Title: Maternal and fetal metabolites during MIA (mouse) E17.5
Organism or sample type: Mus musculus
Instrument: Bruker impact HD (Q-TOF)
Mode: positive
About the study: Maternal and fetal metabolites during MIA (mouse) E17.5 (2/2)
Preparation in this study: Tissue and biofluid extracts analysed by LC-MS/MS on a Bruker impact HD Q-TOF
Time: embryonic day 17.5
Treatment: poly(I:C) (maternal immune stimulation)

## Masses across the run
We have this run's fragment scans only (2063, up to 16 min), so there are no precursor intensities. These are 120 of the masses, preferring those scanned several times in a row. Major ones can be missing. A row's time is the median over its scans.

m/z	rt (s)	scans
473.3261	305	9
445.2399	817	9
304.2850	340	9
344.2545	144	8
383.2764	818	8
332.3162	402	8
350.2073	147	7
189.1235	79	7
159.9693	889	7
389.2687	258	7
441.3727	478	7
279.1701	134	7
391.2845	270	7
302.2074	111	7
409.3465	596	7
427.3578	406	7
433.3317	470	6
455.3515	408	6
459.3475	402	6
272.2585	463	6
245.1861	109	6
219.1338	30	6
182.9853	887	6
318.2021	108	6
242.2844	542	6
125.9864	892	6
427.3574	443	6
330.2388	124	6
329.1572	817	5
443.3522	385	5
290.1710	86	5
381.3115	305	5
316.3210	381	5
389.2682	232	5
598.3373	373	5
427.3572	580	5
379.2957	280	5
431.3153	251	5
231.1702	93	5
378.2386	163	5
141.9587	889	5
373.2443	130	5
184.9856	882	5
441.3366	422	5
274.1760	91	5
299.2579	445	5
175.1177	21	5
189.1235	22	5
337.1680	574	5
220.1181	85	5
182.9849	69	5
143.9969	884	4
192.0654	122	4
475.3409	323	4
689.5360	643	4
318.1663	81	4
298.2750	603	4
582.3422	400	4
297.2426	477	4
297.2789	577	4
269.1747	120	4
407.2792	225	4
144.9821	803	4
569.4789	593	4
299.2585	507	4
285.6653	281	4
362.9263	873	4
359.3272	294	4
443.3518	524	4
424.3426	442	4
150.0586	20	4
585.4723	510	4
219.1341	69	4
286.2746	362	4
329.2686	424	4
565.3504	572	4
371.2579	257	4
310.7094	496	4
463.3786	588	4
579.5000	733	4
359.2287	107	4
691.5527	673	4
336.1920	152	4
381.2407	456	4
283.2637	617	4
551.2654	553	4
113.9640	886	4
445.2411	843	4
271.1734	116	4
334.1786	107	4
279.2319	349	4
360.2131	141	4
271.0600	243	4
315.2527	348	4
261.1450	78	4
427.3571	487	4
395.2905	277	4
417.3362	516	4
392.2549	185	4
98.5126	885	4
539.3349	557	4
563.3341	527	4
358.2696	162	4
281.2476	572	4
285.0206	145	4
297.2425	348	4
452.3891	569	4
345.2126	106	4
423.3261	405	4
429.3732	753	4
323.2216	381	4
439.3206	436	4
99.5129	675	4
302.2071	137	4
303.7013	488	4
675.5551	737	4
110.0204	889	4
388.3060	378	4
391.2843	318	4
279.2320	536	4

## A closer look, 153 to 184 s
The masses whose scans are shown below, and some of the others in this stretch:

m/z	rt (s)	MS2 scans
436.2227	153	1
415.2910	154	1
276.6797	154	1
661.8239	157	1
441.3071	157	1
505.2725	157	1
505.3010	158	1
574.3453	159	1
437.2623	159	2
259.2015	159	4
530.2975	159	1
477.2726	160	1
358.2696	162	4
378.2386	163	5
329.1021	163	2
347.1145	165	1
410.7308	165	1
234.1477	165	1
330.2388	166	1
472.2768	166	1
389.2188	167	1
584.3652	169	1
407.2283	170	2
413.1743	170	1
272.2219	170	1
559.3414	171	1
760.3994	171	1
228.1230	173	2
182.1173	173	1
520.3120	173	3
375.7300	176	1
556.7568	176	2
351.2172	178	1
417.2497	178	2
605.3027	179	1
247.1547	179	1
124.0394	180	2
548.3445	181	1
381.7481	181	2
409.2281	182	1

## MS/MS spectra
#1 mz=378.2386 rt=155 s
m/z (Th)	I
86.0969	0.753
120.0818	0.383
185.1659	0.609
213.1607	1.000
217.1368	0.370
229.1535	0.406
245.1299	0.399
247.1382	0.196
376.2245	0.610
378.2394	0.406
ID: Likely formula C20H31N3O4 ([M+H]+, ion C20H32N3O4+). Likely class: Polypeptides.
Peaks:
86.0969 C5H12N+
120.0818 C8H10N+
185.1659 C10H21N2O+
213.1607 C11H21N2O2+
229.1535 C11H21N2O3+
245.1299 C14H17N2O2+
378.2394 precursor
Chance of each structure for C20H31N3O4 [M+H]+:
Leu-Val-Phe, CC(C)CC(N)C(=O)NC(C(=O)NC(Cc1ccccc1)C(=O)O)C(C)C: 0.15
Ile-Val-Phe, CCC(C)C(N)C(=O)NC(C(=O)NC(Cc1ccccc1)C(=O)O)C(C)C: 0.08
Val-Ile-Phe, CCC(C)C(NC(=O)C(N)C(C)C)C(=O)NC(Cc1ccccc1)C(=O)O: 0.05
Val-Leu-Phe, CC(C)CC(NC(=O)C(N)C(C)C)C(=O)NC(Cc1ccccc1)C(=O)O: 0.04
other: 0.68

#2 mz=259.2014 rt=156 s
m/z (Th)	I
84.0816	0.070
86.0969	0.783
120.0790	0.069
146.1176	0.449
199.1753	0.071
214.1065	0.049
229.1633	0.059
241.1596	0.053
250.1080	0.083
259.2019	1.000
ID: Likely formula C13H26N2O3 ([M+H]+, ion C13H27N2O3+). Likely class: Carboxylic acids and derivatives.
Peaks:
84.0816 C5H10N+
86.0969 C5H12N+
146.1176 C7H16NO2+
259.2019 precursor
Chance of each structure for C13H26N2O3 [M+H]+:
Leu-leu-ome, COC(=O)C(CC(C)C)NC(=O)C(N)CC(C)C: 0.11
methyl 2-(3-isopentylureido)-3-methylpentanoate, CCC(C)C(NC(=O)NCCC(C)C)C(=O)OC: 0.05
CCC(C)C(NC(=O)C(N)CC(C)C)C(=O)OC (in silico): 0.04
other: 0.80

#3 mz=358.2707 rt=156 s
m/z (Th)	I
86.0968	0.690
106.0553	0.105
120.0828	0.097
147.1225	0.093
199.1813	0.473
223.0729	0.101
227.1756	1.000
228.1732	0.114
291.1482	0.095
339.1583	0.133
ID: Tentative composition C18H36N3O4+.
Peaks:
86.0968 C5H12N+
199.1813 C11H23N2O+
227.1756 C12H23N2O2+
228.1732 C16H22N+
Chance of each structure for C18H35N3O4 [M+H]+:
Leu-leu-leu, CC(C)CC(N)C(=O)NC(CC(C)C)C(=O)NC(CC(C)C)C(=O)O: 0.12
Ile-Ile-Ile, CCC(C)C(N)C(=O)NC(C(=O)NC(C(=O)O)C(C)CC)C(C)CC: 0.09
Leu-Ile-Ile, CCC(C)C(NC(=O)C(NC(=O)C(N)CC(C)C)C(C)CC)C(=O)O: 0.08
Leu-Leu-Ile, CCC(C)C(NC(=O)C(CC(C)C)NC(=O)C(N)CC(C)C)C(=O)O: 0.06
Leucyl-leucyl-norleucine, CCCCC(NC(=O)C(CC(C)C)NC(=O)C(N)CC(C)C)C(=O)O: 0.05
other: 0.60

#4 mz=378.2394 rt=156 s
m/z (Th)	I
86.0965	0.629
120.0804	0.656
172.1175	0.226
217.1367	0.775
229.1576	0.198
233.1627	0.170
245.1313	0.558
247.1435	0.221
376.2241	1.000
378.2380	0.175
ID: Tentative composition C20H32N3O4+.
Peaks:
86.0965 C5H12N+
120.0804 C8H10N+
245.1313 C19H17+
247.1435 C14H19N2O2+
378.2380 precursor

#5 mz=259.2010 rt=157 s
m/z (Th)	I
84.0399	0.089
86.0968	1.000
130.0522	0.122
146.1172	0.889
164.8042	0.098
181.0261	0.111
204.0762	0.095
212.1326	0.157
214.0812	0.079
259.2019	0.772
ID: Tentative composition C13H27N2O3+. Likely class: Carboxylic acids and derivatives.
Peaks:
86.0968 C5H12N+
146.1172 C7H16NO2+
259.2019 precursor
Chance of each structure for C13H26N2O3 [M+H]+:
Leu-leu-ome, COC(=O)C(CC(C)C)NC(=O)C(N)CC(C)C: 0.18
other: 0.82

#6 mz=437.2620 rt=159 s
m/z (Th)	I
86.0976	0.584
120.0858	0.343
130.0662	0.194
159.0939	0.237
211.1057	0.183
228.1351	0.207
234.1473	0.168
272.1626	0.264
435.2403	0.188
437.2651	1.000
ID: Small ions: 130.0662 C9H8N+, 86.0976 C5H12N+. Often a marker: 130.0662 (indole methylene), 86.0976 (leucine or isoleucine immonium); isomers are possible.

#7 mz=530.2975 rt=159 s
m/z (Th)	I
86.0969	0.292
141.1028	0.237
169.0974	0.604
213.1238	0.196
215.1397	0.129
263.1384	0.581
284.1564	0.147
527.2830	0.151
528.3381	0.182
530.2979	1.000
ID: Small ions: 86.0969 C5H12N+. Often a marker: 86.0969 (leucine or isoleucine immonium); isomers are possible.

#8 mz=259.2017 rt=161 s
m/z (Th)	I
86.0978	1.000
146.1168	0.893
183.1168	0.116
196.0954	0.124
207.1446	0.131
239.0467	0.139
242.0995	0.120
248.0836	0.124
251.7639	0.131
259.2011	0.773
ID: Likely formula C13H26N2O3 ([M+H]+, ion C13H27N2O3+). Likely class: Carboxylic acids and derivatives.
Peaks:
86.0978 C5H12N+
146.1168 C7H16NO2+
259.2011 precursor
Chance of each structure for C13H26N2O3 [M+H]+:
CCC(C)C(NC(=O)C(N)CC(C)C)C(=O)OC (in silico): 0.05
Leu-leu-ome, COC(=O)C(CC(C)C)NC(=O)C(N)CC(C)C: 0.05
other: 0.90

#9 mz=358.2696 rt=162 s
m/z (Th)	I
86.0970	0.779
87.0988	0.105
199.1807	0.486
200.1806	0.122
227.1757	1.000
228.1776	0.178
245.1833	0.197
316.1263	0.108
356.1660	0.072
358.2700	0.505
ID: Likely formula C18H35N3O4 ([M+H]+, ion C18H36N3O4+). A better scan would help confirm this.
Peaks:
86.0970 C5H12N+
199.1807 C11H23N2O+
227.1757 C12H23N2O2+
358.2700 precursor
Chance of each structure for C18H35N3O4 [M+H]+:
Leu-leu-leu, CC(C)CC(N)C(=O)NC(CC(C)C)C(=O)NC(CC(C)C)C(=O)O: 0.13
Ile-Ile-Ile, CCC(C)C(N)C(=O)NC(C(=O)NC(C(=O)O)C(C)CC)C(C)CC: 0.03
other: 0.84

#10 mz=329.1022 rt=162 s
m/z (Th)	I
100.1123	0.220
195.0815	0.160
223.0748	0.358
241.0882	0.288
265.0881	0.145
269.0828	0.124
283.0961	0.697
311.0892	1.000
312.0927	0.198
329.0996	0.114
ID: The ion is C18H17O6+.
Peaks:
195.0815 C14H11O+
223.0748 C15H11O2+
241.0882 C15H13O3+ (C3H4O3 lost)
265.0881 C17H13O3+ (CH2O2 + H2O lost)
269.0828 C16H13O4+ (C2H4O2 lost)
283.0961 C17H15O4+ (CH2O2 lost)
311.0892 C18H15O5+ (H2O lost)
329.0996 precursor

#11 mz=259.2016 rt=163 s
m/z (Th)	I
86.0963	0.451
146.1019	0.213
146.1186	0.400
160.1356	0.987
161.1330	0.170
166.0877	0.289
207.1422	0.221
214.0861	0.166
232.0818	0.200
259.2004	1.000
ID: Tentative composition C13H27N2O3+. A better scan would help confirm this. Much of the strong signal is not assigned to this ion.

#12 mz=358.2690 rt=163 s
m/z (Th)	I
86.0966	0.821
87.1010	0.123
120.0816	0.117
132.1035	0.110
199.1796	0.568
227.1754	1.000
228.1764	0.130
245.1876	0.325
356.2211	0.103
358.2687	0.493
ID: Likely formula C18H35N3O4 ([M+H]+, ion C18H36N3O4+).
Peaks:
86.0966 C5H12N+
120.0816 C8H10N+
199.1796 C11H23N2O+
227.1754 C12H23N2O2+
245.1876 C12H25N2O3+
358.2687 precursor
Chance of each structure for C18H35N3O4 [M+H]+:
Leu-leu-leu, CC(C)CC(N)C(=O)NC(CC(C)C)C(=O)NC(CC(C)C)C(=O)O: 0.14
Ile-Ile-Ile, CCC(C)C(N)C(=O)NC(C(=O)NC(C(=O)O)C(C)CC)C(C)CC: 0.04
Ile-Leu-Leu, CCC(C)C(N)C(=O)NC(CC(C)C)C(=O)NC(CC(C)C)C(=O)O: 0.03
Leu-Ile-Leu, CCC(C)C(NC(=O)C(N)CC(C)C)C(=O)NC(CC(C)C)C(=O)O: 0.03
other: 0.76

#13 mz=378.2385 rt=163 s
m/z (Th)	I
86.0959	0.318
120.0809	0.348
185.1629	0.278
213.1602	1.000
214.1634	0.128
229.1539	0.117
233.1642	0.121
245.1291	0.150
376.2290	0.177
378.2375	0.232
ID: Likely formula C20H31N3O4 ([M+H]+, ion C20H32N3O4+). Likely class: Polypeptides.
Peaks:
86.0959 C5H12N+
120.0809 C8H10N+
213.1602 C11H21N2O2+
229.1539 C11H21N2O3+
233.1642 C14H21N2O+
245.1291 C14H17N2O2+
378.2375 precursor
Chance of each structure for C20H31N3O4 [M+H]+:
Leu-Val-Phe, CC(C)CC(N)C(=O)NC(C(=O)NC(Cc1ccccc1)C(=O)O)C(C)C: 0.15
Ile-Val-Phe, CCC(C)C(N)C(=O)NC(C(=O)NC(Cc1ccccc1)C(=O)O)C(C)C: 0.08
Val-Ile-Phe, CCC(C)C(NC(=O)C(N)C(C)C)C(=O)NC(Cc1ccccc1)C(=O)O: 0.05
Val-Leu-Phe, CC(C)CC(NC(=O)C(N)C(C)C)C(=O)NC(Cc1ccccc1)C(=O)O: 0.04
other: 0.68

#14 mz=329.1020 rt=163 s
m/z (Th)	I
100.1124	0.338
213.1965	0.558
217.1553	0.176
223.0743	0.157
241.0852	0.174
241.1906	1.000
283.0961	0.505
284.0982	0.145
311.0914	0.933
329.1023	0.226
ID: Likely formula C18H16O6 ([M+H]+, ion C18H17O6+). Much of the strong signal is not assigned to this ion.

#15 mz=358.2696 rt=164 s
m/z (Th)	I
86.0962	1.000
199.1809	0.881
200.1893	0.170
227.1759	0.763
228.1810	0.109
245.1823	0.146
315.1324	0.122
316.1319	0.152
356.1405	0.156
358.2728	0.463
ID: Likely formula C18H35N3O4 ([M+H]+, ion C18H36N3O4+).
Peaks:
86.0962 C5H12N+
199.1809 C11H23N2O+
227.1759 C12H23N2O2+
358.2728 precursor
Chance of each structure for C18H35N3O4 [M+H]+:
Leu-leu-leu, CC(C)CC(N)C(=O)NC(CC(C)C)C(=O)NC(CC(C)C)C(=O)O: 0.14
Ile-Ile-Ile, CCC(C)C(N)C(=O)NC(C(=O)NC(C(=O)O)C(C)CC)C(C)CC: 0.08
Ile-Ile-Leu, CCC(C)C(N)C(=O)NC(C(=O)NC(CC(C)C)C(=O)O)C(C)CC: 0.07
Ile-Leu-Leu, CCC(C)C(N)C(=O)NC(CC(C)C)C(=O)NC(CC(C)C)C(=O)O: 0.06
Leu-Ile-Ile, CCC(C)C(NC(=O)C(NC(=O)C(N)CC(C)C)C(C)CC)C(=O)O: 0.05
other: 0.60

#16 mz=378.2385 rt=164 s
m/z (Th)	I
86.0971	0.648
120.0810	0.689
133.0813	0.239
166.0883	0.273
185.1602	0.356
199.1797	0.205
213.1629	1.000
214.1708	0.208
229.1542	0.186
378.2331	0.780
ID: Formula candidates: C20H32N3O4+, score 0.13. Small ions: 120.0810 C8H10N+, 86.0971 C5H12N+. Often a marker: 120.0810 (phenylalanine immonium), 86.0971 (leucine or isoleucine immonium); isomers are possible.

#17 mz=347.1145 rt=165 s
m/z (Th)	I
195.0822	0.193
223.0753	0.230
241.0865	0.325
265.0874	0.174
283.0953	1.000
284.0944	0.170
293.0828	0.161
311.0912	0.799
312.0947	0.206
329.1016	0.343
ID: Formula candidates: C19H15N4O3+, score 0.64. Top candidate: [M+H]+ of C19H14N4O3. If C19H15N4O3+: assigned ions: 329.1016 C19H13N4O2+, 311.0912 C19H11N4O+, 265.0874 C17H13O3+, 241.0865 C15H13O3+, 223.0753 C15H11O2+, 195.0822 C14H11O+. Mass differences fit 3 H2O to 293.0828.

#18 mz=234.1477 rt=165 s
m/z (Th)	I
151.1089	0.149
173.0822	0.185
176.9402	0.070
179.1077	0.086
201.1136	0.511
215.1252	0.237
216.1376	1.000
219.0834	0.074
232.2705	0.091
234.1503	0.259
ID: The ion is C14H20NO2+. A better scan would help confirm this.
Peaks:
179.1077 C11H15O2+ (C3H5N lost)
216.1376 C14H18NO+ (H2O lost)
234.1503 precursor

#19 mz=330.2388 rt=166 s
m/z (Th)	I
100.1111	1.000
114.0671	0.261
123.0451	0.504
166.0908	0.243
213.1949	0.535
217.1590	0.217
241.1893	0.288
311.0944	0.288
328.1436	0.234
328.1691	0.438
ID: Tentative composition C16H32N3O4+. This spectrum alone may not be enough to confirm it.

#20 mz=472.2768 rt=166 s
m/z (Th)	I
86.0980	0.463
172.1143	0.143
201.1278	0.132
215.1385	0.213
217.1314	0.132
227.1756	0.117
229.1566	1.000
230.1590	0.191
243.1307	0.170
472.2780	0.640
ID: Unassigned.

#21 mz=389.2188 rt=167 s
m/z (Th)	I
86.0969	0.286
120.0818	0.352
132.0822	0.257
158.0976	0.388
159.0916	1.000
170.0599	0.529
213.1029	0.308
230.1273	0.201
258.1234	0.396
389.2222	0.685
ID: Likely formula C20H28N4O4 ([M+H]+, ion C20H29N4O4+).
Peaks:
86.0969 C5H12N+
120.0818 C8H10N+
132.0822 C9H10N+
158.0976 C11H12N+
159.0916 C10H11N2+
170.0599 C11H8NO+
213.1029 C13H13N2O+
230.1273 C13H16N3O+
258.1234 C14H16N3O2+
389.2222 precursor
Chance of each structure for C20H28N4O4 [M+H]+:
CC(C)CC(NC(=O)C(C)NC(=O)C(N)Cc1c[nH]c2ccccc12)C(=O)O: 0.20
CCC(C)C(NC(=O)C(C)NC(=O)C(N)Cc1c[nH]c2ccccc12)C(=O)O: 0.11
CC(C)CC(NC(=O)C(Cc1c[nH]c2ccccc12)NC(=O)C(C)N)C(=O)O: 0.06
CC(C)CC(NC(=O)C(N)Cc1c[nH]c2ccccc12)C(=O)NC(C)C(=O)O: 0.06
CCC(C)C(NC(=O)C(Cc1c[nH]c2ccccc12)NC(=O)C(C)N)C(=O)O: 0.03
other: 0.54

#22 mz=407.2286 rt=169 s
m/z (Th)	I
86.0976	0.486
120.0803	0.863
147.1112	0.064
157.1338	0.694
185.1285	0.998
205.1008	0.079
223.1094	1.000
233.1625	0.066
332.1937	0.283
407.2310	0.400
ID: Likely formula C20H30N4O5 ([M+H]+, ion C20H31N4O5+). Likely class: Polypeptides.
Peaks:
86.0976 C5H12N+
120.0803 C8H10N+
157.1338 C8H17N2O+
185.1285 C9H17N2O2+
205.1008 C16H13+
223.1094 C11H15N2O3+
407.2310 precursor
Chance of each structure for C20H30N4O5 [M+H]+:
CC(C)CC(NC(=O)C(C)N)C(=O)NC(Cc1ccccc1)C(=O)NCC(=O)O (in silico): 0.15
CCC(C)C(NC(=O)C(C)N)C(=O)NC(Cc1ccccc1)C(=O)NCC(=O)O (in silico): 0.05
other: 0.80

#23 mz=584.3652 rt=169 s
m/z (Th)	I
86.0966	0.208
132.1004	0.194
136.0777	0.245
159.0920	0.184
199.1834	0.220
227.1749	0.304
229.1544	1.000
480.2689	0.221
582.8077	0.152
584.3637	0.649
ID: Small ions: 86.0966 C5H12N+. Often a marker: 86.0966 (leucine or isoleucine immonium); isomers are possible.

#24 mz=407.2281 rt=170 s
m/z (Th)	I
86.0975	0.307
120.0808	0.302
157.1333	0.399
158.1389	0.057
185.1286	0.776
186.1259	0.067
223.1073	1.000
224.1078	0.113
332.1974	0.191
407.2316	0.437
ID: Likely formula C20H30N4O5 ([M+H]+, ion C20H31N4O5+).
Peaks:
86.0975 C5H12N+
120.0808 C8H10N+
157.1333 C8H17N2O+
185.1286 C9H17N2O2+
223.1073 C11H15N2O3+
332.1974 C18H26N3O3+ (C2H5NO2 lost)
407.2316 precursor
Chance of each structure for C20H30N4O5 [M+H]+:
CC(C)CC(NC(=O)C(C)N)C(=O)NC(Cc1ccccc1)C(=O)NCC(=O)O (in silico): 0.15
CCC(C)C(NC(=O)C(C)N)C(=O)NC(Cc1ccccc1)C(=O)NCC(=O)O (in silico): 0.05
other: 0.80

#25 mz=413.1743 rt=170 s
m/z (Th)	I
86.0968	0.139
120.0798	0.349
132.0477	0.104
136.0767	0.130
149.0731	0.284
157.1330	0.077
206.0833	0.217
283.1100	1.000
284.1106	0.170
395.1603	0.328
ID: Likely formula C19H28N2O6S ([M+H]+, ion C19H29N2O6S+).
Peaks:
86.0968 C5H12N+
120.0798 C8H10N+
132.0477 C5H10NOS+
136.0767 C8H10NO+
149.0731 C5H13N2OS+
157.1330 C8H17N2O+
206.0833 C8H16NO3S+
Chance of each structure for C19H28N2O6S [M+H]+:
CC(C)(CO)C(O)C(=O)NCCC(=O)NCCSC(=O)Cc1ccc(O)cc1 (in silico): 0.19
other: 0.81

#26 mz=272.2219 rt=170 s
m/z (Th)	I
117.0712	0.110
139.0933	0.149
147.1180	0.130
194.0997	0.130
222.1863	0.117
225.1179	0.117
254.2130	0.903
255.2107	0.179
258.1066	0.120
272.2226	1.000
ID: Likely formula C15H29NO3 ([M+H]+, ion C15H30NO3+).
Peaks:
117.0712 C9H9+
147.1180 C11H15+
222.1863 C14H24NO+
254.2130 C15H28NO2+ (H2O lost)
272.2226 precursor

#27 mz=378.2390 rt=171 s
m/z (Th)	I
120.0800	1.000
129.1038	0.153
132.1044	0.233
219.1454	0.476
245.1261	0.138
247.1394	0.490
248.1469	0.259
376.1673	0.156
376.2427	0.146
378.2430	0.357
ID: Likely formula C20H31N3O4 ([M+H]+, ion C20H32N3O4+).

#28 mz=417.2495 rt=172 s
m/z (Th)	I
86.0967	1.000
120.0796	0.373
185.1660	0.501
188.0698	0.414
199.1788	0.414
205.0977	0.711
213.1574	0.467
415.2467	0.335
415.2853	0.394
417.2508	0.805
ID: Tentative composition C22H33N4O4+.
Peaks:
86.0967 C5H12N+
120.0796 C8H10N+
185.1660 C10H21N2O+
188.0698 C11H10NO2+
205.0977 C11H13N2O2+
417.2508 precursor
Chance of each structure for C22H32N4O4 [M+H]+:
CCC(C)C(NC(=O)C(N)C(C)C)C(=O)NC(Cc1c[nH]c2ccccc12)C(=O)O: 0.14
CCC(C)C(N)C(=O)NC(C(=O)NC(Cc1c[nH]c2ccccc12)C(=O)O)C(C)C: 0.10
CC(C)CC(N)C(=O)NC(C(=O)NC(Cc1c[nH]c2ccccc12)C(=O)O)C(C)C: 0.09
CCCC(NC(=O)C(N)C(C)CC)C(=O)NC(Cc1c[nH]c2ccccc12)C(=O)O (in silico): 0.05
other: 0.62

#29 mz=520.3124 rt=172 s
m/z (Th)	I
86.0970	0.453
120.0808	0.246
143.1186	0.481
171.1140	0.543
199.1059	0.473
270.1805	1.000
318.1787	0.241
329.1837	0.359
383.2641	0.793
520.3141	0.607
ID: Tentative composition C26H42N5O6+. This spectrum alone may not be enough to confirm it.
Peaks:
86.0970 C5H12N+
120.0808 C8H10N+
143.1186 C7H15N2O+
171.1140 C8H15N2O2+
270.1805 C13H24N3O3+
318.1787 C12H24N5O5+
383.2641 C19H35N4O4+
520.3141 precursor
Chance of each structure for C26H41N5O6 [M+H]+:
CCC(C)C(NC(=O)C1CCCN1C(=O)C(Cc1ccc(O)cc1)NC(=O)C(N)CCCCN)C(=O)O (in silico): 0.06
CC(C)CC(NC(=O)C1CCCN1C(=O)C(Cc1ccc(O)cc1)NC(=O)C(N)CCCCN)C(=O)O (in silico): 0.05
other: 0.89

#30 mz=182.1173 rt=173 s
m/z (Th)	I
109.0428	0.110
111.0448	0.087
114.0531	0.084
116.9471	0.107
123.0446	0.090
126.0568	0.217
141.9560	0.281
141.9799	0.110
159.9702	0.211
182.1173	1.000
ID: Tentative composition C10H16NO2+. Much of the strong signal is not assigned to this ion.

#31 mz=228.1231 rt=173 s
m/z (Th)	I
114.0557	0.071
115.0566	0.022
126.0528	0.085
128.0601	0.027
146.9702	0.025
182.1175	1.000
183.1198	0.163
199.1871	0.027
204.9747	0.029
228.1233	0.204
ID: Tentative composition C11H18NO4+. A better scan would help confirm this.
Peaks:
114.0557 C5H8NO2+
182.1175 C10H16NO2+ (CH2O2 lost)
228.1233 precursor

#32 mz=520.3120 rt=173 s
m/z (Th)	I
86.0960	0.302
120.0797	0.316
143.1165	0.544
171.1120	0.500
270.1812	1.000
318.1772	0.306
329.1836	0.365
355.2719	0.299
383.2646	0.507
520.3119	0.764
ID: Small ions: 86.0960 C5H12N+. Often a marker: 86.0960 (leucine or isoleucine immonium); isomers are possible.

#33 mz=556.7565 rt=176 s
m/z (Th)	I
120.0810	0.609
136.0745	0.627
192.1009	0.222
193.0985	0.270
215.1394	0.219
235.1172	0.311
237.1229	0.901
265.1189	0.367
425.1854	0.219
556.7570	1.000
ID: Small ions: 120.0810 C8H10N+. Often a marker: 120.0810 (phenylalanine immonium); isomers are possible.

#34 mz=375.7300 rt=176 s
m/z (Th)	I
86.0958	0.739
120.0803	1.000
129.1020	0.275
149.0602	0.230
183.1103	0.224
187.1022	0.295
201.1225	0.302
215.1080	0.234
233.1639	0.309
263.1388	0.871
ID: Small ions: 86.0958 C5H12N+. Often a marker: 86.0958 (leucine or isoleucine immonium); isomers are possible.

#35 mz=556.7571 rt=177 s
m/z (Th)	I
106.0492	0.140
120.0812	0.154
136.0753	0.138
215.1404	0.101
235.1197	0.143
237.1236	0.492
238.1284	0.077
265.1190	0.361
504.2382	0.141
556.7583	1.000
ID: Small ions: 120.0812 C8H10N+, 106.0492 C3H8NO3+. Often a marker: 120.0812 (phenylalanine immonium); isomers are possible.

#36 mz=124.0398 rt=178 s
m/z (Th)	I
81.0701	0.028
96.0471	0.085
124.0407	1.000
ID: Tentative composition C6H6NO2+. A better scan would help confirm this.

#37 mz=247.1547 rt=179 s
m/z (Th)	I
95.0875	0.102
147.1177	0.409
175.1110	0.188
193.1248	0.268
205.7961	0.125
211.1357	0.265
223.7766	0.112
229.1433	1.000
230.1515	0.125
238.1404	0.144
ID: Tentative composition C12H23O5+.
Peaks:
147.1177 C11H15+
175.1110 C12H15O+
229.1433 C12H21O4+ (H2O lost)

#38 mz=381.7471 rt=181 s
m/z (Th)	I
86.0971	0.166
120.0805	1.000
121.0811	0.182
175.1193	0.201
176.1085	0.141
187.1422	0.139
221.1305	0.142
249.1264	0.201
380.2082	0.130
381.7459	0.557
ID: Small ions: 86.0971 C5H12N+. Often a marker: 86.0971 (leucine or isoleucine immonium); isomers are possible.

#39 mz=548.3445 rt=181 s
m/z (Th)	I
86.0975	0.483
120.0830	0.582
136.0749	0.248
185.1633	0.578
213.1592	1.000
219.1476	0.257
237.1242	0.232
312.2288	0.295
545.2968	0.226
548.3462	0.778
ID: Tentative composition C28H46N5O6+.
Peaks:
86.0975 C5H12N+
136.0749 C8H10NO+
213.1592 C11H21N2O2+
237.1242 C12H17N2O3+
312.2288 C16H30N3O3+
548.3462 precursor

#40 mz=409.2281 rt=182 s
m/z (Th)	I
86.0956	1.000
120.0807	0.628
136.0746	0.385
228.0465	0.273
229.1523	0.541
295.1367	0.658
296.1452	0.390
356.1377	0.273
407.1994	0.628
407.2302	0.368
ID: Small ions: 120.0807 C8H10N+, 86.0956 C5H12N+. Often a marker: 120.0807 (phenylalanine immonium), 86.0956 (leucine or isoleucine immonium); isomers are possible.

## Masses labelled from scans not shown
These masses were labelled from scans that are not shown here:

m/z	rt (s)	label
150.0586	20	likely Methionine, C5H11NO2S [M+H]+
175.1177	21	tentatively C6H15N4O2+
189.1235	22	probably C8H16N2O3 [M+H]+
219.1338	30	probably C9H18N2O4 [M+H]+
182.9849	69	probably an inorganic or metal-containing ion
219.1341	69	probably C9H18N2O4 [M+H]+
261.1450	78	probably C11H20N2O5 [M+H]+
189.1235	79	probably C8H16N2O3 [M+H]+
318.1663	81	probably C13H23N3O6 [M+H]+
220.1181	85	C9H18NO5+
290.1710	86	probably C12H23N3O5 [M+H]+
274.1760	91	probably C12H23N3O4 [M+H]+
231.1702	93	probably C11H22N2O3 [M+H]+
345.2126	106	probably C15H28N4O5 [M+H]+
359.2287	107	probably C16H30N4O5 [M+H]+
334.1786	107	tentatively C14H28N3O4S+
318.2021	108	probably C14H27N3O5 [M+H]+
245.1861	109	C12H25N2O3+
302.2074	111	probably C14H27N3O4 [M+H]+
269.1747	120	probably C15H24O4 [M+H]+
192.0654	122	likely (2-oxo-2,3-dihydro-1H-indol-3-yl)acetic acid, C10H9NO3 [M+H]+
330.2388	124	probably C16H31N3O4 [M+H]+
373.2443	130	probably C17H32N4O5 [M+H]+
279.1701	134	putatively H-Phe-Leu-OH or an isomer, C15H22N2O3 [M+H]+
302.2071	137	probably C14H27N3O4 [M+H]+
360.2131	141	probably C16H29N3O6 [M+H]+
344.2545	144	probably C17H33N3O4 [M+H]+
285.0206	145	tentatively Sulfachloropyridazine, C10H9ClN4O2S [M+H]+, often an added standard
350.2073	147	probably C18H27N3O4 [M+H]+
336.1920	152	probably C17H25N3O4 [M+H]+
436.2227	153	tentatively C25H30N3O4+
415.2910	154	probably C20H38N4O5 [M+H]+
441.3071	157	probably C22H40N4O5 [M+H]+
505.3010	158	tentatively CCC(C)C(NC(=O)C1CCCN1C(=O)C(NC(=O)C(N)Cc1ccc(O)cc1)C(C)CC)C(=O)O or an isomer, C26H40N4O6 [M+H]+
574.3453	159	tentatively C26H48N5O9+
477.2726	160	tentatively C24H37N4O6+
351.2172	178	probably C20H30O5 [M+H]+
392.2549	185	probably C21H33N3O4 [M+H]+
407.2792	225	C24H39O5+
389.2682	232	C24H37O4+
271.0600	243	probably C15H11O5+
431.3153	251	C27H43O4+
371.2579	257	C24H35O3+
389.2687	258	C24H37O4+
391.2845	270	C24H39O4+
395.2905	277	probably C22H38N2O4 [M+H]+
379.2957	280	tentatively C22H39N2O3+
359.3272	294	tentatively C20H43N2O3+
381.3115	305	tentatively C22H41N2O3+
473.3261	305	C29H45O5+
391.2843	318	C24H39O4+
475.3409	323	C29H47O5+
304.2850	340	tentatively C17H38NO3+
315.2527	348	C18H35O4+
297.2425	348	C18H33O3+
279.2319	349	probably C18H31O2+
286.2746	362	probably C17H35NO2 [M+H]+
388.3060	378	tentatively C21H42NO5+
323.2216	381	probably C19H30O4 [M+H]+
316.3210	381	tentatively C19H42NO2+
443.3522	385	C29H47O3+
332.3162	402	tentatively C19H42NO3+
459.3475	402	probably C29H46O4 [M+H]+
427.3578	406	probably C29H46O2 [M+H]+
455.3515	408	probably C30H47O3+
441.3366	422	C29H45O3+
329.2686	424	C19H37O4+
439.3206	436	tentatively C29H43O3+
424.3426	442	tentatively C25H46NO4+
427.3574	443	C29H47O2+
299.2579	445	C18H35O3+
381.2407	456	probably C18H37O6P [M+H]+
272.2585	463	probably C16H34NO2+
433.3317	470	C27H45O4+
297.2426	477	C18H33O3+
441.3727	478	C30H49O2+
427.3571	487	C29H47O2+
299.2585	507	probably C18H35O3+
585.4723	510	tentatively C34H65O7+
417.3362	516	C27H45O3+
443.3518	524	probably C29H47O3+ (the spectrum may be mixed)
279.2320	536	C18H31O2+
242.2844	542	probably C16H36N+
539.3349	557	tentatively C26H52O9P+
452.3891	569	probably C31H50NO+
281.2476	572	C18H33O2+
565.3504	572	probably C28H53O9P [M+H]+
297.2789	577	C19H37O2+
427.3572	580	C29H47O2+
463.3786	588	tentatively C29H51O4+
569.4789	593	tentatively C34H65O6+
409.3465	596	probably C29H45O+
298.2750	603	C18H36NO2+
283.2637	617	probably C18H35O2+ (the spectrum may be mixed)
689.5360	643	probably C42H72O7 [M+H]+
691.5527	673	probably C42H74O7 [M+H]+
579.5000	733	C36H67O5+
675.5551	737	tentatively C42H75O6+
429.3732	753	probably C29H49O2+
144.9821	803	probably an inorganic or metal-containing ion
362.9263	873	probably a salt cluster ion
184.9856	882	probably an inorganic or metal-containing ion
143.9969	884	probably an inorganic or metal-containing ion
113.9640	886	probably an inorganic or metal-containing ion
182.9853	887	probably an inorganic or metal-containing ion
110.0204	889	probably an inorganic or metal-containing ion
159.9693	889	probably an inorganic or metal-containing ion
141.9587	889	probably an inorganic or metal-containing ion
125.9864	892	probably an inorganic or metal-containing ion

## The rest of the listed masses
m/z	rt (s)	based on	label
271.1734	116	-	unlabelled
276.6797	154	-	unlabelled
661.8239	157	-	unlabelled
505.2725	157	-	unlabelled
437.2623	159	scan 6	unlabelled
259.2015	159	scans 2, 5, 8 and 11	probably C13H26N2O3 [M+H]+
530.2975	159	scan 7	unlabelled
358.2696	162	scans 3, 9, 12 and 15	probably C18H35N3O4 [M+H]+
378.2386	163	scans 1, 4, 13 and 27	probably C20H31N3O4 [M+H]+
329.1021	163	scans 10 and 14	probably C18H16O6 [M+H]+ (the spectrum may be mixed)
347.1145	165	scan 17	unlabelled
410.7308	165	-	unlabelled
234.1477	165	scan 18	probably C14H20NO2+
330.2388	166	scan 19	tentatively C16H32N3O4+
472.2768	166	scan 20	unlabelled
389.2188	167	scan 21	probably C20H28N4O4 [M+H]+
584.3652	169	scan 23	unlabelled
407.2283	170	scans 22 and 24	probably C20H30N4O5 [M+H]+
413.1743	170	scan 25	probably C19H28N2O6S [M+H]+
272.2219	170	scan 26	probably C15H29NO3 [M+H]+
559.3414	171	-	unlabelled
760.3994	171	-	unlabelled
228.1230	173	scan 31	tentatively C11H18NO4+
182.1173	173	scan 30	tentatively C10H16NO2+ (the spectrum may be mixed)
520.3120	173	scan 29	tentatively C26H42N5O6+
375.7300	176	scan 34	unlabelled
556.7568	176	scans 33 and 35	unlabelled
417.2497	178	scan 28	tentatively C22H33N4O4+
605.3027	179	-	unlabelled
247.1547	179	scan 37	tentatively C12H23O5+
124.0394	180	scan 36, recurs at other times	tentatively C6H6NO2+ (perhaps background, or a peak's tail)
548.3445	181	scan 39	tentatively C28H46N5O6+
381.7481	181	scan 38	unlabelled
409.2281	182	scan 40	unlabelled
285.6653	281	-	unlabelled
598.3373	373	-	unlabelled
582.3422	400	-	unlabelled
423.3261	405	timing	probably [M+H-2H2O]+ of the molecule that gives 459.3475 (C29H46O4)
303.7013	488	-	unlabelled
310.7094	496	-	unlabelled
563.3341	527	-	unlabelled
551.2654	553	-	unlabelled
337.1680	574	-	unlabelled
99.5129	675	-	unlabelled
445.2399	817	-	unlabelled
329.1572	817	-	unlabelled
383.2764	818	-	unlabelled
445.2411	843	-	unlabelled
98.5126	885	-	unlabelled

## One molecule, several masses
- At 402 s, 2 masses probably come from one molecule, C29H46O4: 459.3475 [M+H]+ and 423.3261 [M+H-2H2O]+.